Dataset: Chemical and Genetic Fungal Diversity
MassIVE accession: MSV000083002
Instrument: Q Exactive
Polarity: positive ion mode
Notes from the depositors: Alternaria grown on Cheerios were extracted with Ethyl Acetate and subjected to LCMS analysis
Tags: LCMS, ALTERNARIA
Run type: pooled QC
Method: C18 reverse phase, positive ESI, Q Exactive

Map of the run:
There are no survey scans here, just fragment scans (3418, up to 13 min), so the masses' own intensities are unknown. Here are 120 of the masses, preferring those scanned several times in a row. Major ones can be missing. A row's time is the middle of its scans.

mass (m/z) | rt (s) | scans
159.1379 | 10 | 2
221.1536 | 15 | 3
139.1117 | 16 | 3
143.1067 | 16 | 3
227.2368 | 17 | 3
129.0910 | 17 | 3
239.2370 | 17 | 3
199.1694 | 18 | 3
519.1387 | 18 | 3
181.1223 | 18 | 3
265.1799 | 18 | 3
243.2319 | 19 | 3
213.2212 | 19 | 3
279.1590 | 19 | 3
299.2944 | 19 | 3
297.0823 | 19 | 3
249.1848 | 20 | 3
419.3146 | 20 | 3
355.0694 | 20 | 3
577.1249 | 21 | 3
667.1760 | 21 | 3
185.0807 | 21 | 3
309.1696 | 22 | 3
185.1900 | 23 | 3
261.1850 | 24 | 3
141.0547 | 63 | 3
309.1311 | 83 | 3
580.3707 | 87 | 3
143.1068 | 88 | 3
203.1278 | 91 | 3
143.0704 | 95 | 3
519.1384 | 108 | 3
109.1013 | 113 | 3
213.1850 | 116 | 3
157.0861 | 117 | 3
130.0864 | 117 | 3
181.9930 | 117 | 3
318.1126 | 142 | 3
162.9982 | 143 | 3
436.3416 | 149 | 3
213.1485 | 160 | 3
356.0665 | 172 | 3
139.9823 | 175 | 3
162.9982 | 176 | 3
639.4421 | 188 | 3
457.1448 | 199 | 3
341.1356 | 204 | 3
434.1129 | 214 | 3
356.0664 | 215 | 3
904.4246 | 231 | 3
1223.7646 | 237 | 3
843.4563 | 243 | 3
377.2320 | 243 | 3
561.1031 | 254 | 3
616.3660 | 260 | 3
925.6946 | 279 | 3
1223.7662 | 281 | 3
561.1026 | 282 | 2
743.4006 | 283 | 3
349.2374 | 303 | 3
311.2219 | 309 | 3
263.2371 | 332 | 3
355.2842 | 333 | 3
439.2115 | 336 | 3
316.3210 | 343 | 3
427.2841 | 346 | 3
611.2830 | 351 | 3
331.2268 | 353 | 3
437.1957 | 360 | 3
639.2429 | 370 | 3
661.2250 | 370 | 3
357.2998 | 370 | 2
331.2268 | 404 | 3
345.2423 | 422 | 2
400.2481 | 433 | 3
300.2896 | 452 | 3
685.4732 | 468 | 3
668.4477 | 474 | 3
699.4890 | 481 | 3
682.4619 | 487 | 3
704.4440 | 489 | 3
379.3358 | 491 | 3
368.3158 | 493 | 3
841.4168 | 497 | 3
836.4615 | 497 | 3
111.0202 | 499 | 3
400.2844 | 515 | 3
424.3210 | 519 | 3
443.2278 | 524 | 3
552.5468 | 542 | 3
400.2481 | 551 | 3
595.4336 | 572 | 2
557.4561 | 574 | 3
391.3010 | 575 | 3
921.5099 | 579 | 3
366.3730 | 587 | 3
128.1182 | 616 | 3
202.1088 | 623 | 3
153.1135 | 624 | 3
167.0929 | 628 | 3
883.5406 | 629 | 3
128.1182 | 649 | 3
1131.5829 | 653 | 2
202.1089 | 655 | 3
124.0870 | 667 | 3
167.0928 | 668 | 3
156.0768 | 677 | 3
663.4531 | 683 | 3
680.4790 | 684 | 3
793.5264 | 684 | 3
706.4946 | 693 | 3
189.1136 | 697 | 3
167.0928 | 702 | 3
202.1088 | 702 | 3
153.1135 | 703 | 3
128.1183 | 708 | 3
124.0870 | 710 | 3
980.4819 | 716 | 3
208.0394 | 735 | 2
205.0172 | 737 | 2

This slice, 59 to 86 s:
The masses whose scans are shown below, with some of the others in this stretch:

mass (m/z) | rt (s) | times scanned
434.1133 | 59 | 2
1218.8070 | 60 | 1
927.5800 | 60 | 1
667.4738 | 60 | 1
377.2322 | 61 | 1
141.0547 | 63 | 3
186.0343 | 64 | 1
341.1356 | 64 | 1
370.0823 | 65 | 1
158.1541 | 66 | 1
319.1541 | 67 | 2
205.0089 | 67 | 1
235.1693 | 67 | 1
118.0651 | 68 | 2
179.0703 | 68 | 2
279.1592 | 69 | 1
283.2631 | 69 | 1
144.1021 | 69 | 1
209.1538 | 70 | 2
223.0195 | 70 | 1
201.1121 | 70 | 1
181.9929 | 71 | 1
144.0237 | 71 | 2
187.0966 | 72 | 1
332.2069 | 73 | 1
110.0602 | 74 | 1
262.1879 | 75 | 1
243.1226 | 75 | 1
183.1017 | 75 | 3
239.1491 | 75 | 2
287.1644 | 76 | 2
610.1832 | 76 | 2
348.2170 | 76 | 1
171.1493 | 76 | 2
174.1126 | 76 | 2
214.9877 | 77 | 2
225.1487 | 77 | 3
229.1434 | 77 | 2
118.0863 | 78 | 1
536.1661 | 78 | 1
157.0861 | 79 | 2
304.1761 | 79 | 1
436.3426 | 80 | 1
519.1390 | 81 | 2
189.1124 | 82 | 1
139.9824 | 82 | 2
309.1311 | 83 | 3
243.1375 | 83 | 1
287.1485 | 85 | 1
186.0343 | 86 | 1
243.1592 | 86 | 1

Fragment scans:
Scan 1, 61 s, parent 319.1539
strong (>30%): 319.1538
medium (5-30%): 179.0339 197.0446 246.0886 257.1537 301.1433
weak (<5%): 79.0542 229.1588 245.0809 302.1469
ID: Ion C18H23O5+, likely [M+H]+ of C18H22O5; structure open.
Fragment ions:
  79.0542: C6H7+
  179.0339: C9H7O4+
  197.0446: C9H9O5+
  229.1588: C16H21O+ (loss of C2H2O4)
  245.0809: C14H13O4+ (loss of C4H10O)
  246.0886: C14H14O4+•
  257.1537: C17H21O2+ (loss of CH2O3)
  301.1433: C18H21O4+ (loss of H2O)
  319.1538: C18H23O5+ (precursor)

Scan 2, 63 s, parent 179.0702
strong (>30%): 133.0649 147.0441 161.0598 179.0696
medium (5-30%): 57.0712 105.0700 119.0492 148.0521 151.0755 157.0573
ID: Ion C10H11O3+, likely [M+H]+ of C10H10O3; structure open.
Fragment ions:
  105.0700: C8H9+ (loss of C2H2O3)
  119.0492: C8H7O+ (loss of C2H4O2)
  133.0649: C9H9O+ (loss of CH2O2)
  147.0441: C9H7O2+ (loss of CH4O)
  151.0755: C9H11O2+ (loss of CO)
  161.0598: C10H9O2+ (loss of H2O)
  179.0696: C10H11O3+ (precursor)

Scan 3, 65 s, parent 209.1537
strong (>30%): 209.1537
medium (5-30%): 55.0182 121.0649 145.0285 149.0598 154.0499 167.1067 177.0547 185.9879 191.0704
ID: Ion C13H21O2+, likely [M+H]+ of C13H20O2; structure open.

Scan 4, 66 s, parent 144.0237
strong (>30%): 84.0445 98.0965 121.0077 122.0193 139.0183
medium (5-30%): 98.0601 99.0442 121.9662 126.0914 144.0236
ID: Low-mass fragments fit 99.0442 C5H7O2+, 84.0445 C4H6NO+. Often a marker: 84.0445 (glutamate or glutamine fragment); isomers are possible.

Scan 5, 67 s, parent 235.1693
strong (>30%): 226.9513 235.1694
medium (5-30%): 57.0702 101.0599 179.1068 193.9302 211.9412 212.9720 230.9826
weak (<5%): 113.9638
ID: Ion C15H23O2+, likely [M+H]+ of C15H22O2; structure open.

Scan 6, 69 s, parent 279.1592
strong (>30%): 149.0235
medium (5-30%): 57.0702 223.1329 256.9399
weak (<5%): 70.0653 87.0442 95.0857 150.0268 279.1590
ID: Ion C16H23O4+, likely [M+H]+ of C16H22O4; structure open. Class: Benzene and substituted derivatives.
Fragment ions:
  57.0702: C4H9+
  149.0235: C8H5O3+
  223.1329: C13H19O3+ (loss of C3H4O)
  279.1590: C16H23O4+ (precursor)

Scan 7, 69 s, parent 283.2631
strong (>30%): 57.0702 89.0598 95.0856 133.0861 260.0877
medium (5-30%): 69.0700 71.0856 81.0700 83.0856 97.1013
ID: Ion formula C18H35O2+; adduct and structure open.
Fragment ions:
  57.0702: C4H9+
  69.0700: C5H9+
  71.0856: C5H11+
  81.0700: C6H9+
  83.0856: C6H11+
  95.0856: C7H11+
  97.1013: C7H13+

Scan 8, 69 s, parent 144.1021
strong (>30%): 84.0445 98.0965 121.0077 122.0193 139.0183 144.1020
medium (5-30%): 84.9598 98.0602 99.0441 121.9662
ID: Ion formula C7H14NO2+; adduct and structure open.

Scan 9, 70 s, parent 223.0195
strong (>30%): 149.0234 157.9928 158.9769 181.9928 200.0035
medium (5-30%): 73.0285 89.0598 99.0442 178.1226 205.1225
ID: Low-mass fragments fit 99.0442 C5H7O2+, 73.0285 C3H5O2+.

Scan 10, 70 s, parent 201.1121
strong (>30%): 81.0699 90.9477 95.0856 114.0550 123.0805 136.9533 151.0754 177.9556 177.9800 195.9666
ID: Ion C10H17O4+, likely [M+H]+ of C10H16O4; structure open.

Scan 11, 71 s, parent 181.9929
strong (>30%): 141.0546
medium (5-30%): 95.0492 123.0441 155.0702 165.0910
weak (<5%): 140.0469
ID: Not annotated.

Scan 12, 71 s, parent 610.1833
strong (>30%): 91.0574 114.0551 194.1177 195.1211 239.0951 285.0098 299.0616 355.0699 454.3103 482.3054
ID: Likely siloxane background ion. This scan alone may not settle the call.

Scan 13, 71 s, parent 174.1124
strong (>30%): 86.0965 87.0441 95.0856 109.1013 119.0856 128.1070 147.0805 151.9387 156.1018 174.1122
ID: Ion formula C8H16NO3+; adduct and structure open.
Fragment ions:
  86.0965: C5H12N+ (loss of C3H4O3)
  87.0441: C4H7O2+ (loss of C4H9NO)
  95.0856: C7H11+ (loss of CH5NO3)
  128.1070: C7H14NO+ (loss of CH2O2)
  156.1018: C8H14NO2+ (loss of H2O)
  174.1122: C8H16NO3+ (precursor)

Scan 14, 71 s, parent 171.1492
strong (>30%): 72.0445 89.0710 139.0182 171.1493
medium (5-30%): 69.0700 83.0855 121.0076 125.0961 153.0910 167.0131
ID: Ion C9H19N2O+, likely [M+H]+ of C9H18N2O; structure open.
Fragment ions:
  69.0700: C5H9+
  72.0445: C3H6NO+ (loss of C6H13N)
  83.0855: C6H11+ (loss of C3H8N2O)
  89.0710: C3H9N2O+ (loss of C6H10)
  125.0961: C8H13O+ (loss of CH6N2)
  171.1493: C9H19N2O+ (precursor)

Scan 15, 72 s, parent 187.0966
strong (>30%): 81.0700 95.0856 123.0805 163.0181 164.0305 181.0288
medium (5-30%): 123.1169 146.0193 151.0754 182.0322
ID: Tentative composition C9H15O4+.

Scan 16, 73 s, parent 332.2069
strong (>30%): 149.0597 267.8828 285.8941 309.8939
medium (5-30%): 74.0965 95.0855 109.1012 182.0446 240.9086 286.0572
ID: Tentative composition C16H30NO6+. This scan alone may not settle the call.

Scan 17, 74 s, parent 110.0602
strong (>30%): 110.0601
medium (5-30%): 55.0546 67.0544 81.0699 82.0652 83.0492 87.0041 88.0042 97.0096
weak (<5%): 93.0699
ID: Ion C6H8NO+, likely [M+H]+ of C6H7NO; structure open. This scan alone may not settle the call.
Fragment ions:
  55.0546: C4H7+ (loss of C2HNO)
  67.0544: C5H7+ (loss of HNCO)
  82.0652: C5H8N+ (loss of CO)
  83.0492: C5H7O+ (loss of HCN)
  110.0601: C6H8NO+ (precursor)
Possible structures for C6H7NO [M+H]+ (probability):
  0.05 2-aminophenol, Nc1ccccc1O
  0.04 2-methyl-4-oxopent-2-enenitrile, CC(=O)C=C(C)C#N
  0.03 3-oxocyclopentanecarbonitrile, N#CC1CCC(=O)C1
  0.88 none of these

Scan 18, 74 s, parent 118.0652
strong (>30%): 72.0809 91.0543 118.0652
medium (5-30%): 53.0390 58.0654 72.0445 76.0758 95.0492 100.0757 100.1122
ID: Tentative composition C8H8N+.

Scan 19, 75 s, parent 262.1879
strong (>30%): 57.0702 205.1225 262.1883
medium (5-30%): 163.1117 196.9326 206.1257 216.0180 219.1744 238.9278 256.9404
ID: Tentative composition C17H25O2+. The selected precursor is its M+1 isotope peak.

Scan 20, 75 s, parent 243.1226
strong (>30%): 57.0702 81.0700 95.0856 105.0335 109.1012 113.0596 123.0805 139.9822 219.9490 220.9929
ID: Ion C12H19O5+, likely [M+H]+ of C12H18O5; structure open.
Fragment ions:
  57.0702: C4H9+
  81.0700: C6H9+
  95.0856: C7H11+
  105.0335: C7H5O+
  109.1012: C8H13+
  113.0596: C6H9O2+
  123.0805: C8H11O+

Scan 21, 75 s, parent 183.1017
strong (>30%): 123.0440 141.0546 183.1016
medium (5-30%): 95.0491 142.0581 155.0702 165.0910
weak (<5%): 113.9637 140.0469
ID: Ion formula C10H15O3+; adduct and structure open.
Fragment ions:
  95.0491: C6H7O+ (loss of C4H8O2)
  123.0440: C7H7O2+ (loss of C3H8O)
  141.0546: C7H9O3+ (loss of C3H6)
  155.0702: C8H11O3+ (loss of C2H4)
  165.0910: C10H13O2+ (loss of H2O)
  183.1016: C10H15O3+ (precursor)

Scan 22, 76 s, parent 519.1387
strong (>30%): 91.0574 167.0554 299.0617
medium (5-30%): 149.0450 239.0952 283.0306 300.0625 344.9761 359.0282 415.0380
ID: Likely siloxane background ion.

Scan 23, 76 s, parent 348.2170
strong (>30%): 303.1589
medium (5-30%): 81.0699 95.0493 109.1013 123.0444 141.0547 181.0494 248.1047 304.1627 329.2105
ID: Tentative composition C20H30NO4+.
Fragment ions:
  81.0699: C6H9+
  95.0493: C6H7O+
  109.1013: C8H13+
  123.0444: C7H7O2+
  141.0547: C7H9O3+
  181.0494: C9H9O4+
  303.1589: C18H23O4+ (loss of C2H7N)

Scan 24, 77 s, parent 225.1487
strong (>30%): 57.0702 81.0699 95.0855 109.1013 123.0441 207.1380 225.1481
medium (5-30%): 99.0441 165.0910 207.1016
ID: Ion C13H21O3+, likely [M+H]+ of C13H20O3; structure open.
Fragment ions:
  57.0702: C4H9+
  81.0699: C6H9+
  95.0855: C7H11+
  99.0441: C5H7O2+
  109.1013: C8H13+
  123.0441: C7H7O2+
  165.0910: C10H13O2+ (loss of C3H8O)
  207.1380: C13H19O2+ (loss of H2O)
  225.1481: C13H21O3+ (precursor)

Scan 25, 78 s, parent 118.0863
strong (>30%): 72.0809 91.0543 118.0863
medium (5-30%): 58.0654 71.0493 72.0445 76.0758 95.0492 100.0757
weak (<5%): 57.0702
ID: Ion formula C5H12NO2+; adduct and structure open.
Fragment ions:
  57.0702: C4H9+ (loss of CH3NO2)
  58.0654: C3H8N+ (loss of C2H4O2)
  71.0493: C4H7O+ (loss of CH5NO)
  72.0445: C3H6NO+ (loss of C2H6O)
  72.0809: C4H10N+ (loss of CH2O2)
  76.0758: C3H10NO+ (loss of C2H2O)
  100.0757: C5H10NO+ (loss of H2O)
  118.0863: C5H12NO2+ (precursor)

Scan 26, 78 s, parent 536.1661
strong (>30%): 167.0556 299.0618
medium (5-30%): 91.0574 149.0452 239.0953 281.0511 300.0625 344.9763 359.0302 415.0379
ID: Likely siloxane background ion.

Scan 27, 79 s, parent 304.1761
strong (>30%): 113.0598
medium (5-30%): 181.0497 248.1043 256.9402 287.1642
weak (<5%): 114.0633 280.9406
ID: Ion C14H26NO6+, likely [M+NH4]+ of C14H22O6; structure open.
Fragment ions:
  113.0598: C6H9O2+
Possible structures for C14H22O6 [M+NH4]+ (probability):
  0.62 C=C(C)C(=O)OCCOCCOCCOC(=O)C(=C)C
  0.38 none of these

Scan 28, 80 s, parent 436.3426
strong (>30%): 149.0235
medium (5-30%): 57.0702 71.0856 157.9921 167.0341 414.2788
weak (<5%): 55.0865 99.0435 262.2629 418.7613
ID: Ion C26H46NO4+, likely [M+NH4]+ of C26H42O4; structure open.
Fragment ions:
  57.0702: C4H9+
  71.0856: C5H11+
  99.0435: C5H7O2+
  149.0235: C8H5O3+
  167.0341: C8H7O4+
Possible structures for C26H42O4 [M+NH4]+ (probability):
  0.11 Dinonyl phthalate, CCCCCCCCCOC(=O)c1ccccc1C(=O)OCCCCCCCCC
  0.05 Octyl decyl phthalate, CCCCCCCCCCOC(=O)c1ccccc1C(=O)OCCCCCCCC
  0.04 1-O-heptyl 2-O-undecyl benzene-1,2-dicarboxylate, CCCCCCCCCCCOC(=O)c1ccccc1C(=O)OCCCCCCC
  0.03 bis(2-ethylheptyl) benzene-1,2-dicarboxylate, CCCCCC(CC)COC(=O)c1ccccc1C(=O)OCC(CC)CCCCC
  0.77 none of these

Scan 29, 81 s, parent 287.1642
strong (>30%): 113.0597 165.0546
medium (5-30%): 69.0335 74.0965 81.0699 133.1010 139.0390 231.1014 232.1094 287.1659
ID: Ion formula C18H23O3+; adduct and structure open.
Fragment ions:
  69.0335: C4H5O+
  81.0699: C6H9+
  113.0597: C6H9O2+
  133.1010: C10H13+
  139.0390: C7H7O3+
  165.0546: C9H9O3+
  231.1014: C14H15O3+ (loss of C4H8)
  287.1659: C18H23O3+ (precursor)
Possible structures (probability):
  0.07 COc1cc(C2C(C)C=CC3CC=CCC32)oc(=O)c1C as [M+H]+ (in silico)
  0.05 prosolanapyrone II, CC=CC=CCCCCC=Cc1cc(OC)c(CO)c(=O)o1 as [M+H-H2O]+
  0.88 none of these

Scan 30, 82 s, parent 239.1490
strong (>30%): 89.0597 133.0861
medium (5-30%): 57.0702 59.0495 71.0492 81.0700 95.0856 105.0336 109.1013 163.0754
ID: Tentative composition C10H23O6+. The call may need more than this one scan.
Fragment ions:
  57.0702: C4H9+
  59.0495: C3H7O+
  71.0492: C4H7O+
  81.0700: C6H9+
  89.0597: C4H9O2+
  95.0856: C7H11+
  105.0336: C7H5O+
  109.1013: C8H13+
  133.0861: C6H13O3+
Possible structures for C10H22O6 [M+H]+ (probability):
  0.25 pentaethylene glycol, OCCOCCOCCOCCOCCO
  0.75 none of these

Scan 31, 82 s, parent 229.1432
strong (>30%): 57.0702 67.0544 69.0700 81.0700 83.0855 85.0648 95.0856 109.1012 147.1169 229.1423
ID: Ion C12H21O4+, likely [M+H]+ of C12H20O4; structure open.
Fragment ions:
  57.0702: C4H9+
  67.0544: C5H7+
  69.0700: C5H9+
  81.0700: C6H9+
  83.0855: C6H11+
  85.0648: C5H9O+
  95.0856: C7H11+
  109.1012: C8H13+
  147.1169: C11H15+
  229.1423: C12H21O4+ (precursor)

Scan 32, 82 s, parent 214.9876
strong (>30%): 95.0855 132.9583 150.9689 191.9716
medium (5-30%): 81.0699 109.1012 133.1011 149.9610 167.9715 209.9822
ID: Likely inorganic or metal-containing ion.

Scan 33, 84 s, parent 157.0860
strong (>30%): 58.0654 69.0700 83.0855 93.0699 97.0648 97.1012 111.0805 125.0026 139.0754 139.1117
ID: Ion formula C8H13O3+; adduct and structure open.
Fragment ions:
  69.0700: C5H9+ (loss of C3H4O3)
  83.0855: C6H11+ (loss of C2H2O3)
  93.0699: C7H9+ (loss of CH2O2 + H2O)
  97.0648: C6H9O+ (loss of C2H4O2)
  111.0805: C7H11O+ (loss of CH2O2)
  139.0754: C8H11O2+ (loss of H2O)

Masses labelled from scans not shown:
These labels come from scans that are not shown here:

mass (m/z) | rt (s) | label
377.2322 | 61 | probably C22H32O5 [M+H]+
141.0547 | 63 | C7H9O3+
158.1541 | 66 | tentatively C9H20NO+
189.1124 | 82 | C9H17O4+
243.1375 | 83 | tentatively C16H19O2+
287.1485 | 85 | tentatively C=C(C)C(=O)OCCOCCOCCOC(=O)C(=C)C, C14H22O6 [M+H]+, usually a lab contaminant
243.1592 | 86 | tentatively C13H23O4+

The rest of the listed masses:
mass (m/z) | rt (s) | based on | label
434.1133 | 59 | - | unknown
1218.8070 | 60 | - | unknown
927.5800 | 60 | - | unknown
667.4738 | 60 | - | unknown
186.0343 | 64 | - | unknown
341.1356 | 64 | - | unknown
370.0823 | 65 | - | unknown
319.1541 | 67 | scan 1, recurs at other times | probably C18H22O5 [M+H]+ (perhaps background, or a peak's tail)
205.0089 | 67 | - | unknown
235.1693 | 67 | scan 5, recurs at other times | probably C15H22O2 [M+H]+ (perhaps background, or a peak's tail)
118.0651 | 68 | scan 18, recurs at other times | tentatively C8H8N+ (perhaps background, or a peak's tail)
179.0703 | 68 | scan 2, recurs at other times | probably C10H10O3 [M+H]+ (perhaps background, or a peak's tail)
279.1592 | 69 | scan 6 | probably C16H22O4 [M+H]+
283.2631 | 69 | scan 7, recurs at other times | C18H35O2+ (perhaps background, or a peak's tail)
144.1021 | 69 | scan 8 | probably C7H14NO2+
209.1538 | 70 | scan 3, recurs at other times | probably C13H20O2 [M+H]+ (perhaps background, or a peak's tail)
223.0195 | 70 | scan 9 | unknown
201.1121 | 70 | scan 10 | probably C10H16O4 [M+H]+
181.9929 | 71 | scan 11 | unknown
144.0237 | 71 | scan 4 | unknown
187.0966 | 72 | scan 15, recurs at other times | tentatively C9H15O4+ (perhaps background, or a peak's tail)
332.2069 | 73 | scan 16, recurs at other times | tentatively C16H30NO6+ (perhaps background, or a peak's tail)
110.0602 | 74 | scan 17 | probably C6H7NO [M+H]+
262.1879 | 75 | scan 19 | perhaps an isotope peak of C17H25O2+
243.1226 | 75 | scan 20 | probably C12H18O5 [M+H]+
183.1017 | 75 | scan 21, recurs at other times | C10H15O3+ (perhaps background, or a peak's tail)
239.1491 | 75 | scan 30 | tentatively C10H23O6+
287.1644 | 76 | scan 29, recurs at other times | C18H23O3+ (perhaps background, or a peak's tail)
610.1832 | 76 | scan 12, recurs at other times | probably a siloxane background ion (perhaps background, or a peak's tail)
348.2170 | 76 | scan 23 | tentatively C20H30NO4+
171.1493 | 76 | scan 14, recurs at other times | probably C9H18N2O [M+H]+ (perhaps background, or a peak's tail)
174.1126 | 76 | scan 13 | C8H16NO3+
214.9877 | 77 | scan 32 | probably an inorganic or metal-containing ion
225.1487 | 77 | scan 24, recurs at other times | probably C13H20O3 [M+H]+ (perhaps background, or a peak's tail)
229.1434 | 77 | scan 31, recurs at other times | probably C12H20O4 [M+H]+ (perhaps background, or a peak's tail)
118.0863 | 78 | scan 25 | C5H12NO2+
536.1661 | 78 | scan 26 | probably a siloxane background ion
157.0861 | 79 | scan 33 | C8H13O3+
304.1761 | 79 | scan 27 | probably C14H22O6 [M+NH4]+
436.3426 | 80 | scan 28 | probably C26H42O4 [M+NH4]+
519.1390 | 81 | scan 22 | probably a siloxane background ion
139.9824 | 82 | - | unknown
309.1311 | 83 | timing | probably [M+Na]+ of the molecule that gives 287.1485 (tentatively C=C(C)C(=O)OCCOCCOCCOC(=O)C(=C)C), usually a lab contaminant
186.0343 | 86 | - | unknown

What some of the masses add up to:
- At 85 s, 2 masses probably come from one molecule, tentatively C=C(C)C(=O)OCCOCCOCCOC(=O)C(=C)C (C14H22O6), usually a lab contaminant: 287.1485 [M+H]+ and 309.1311 [M+Na]+.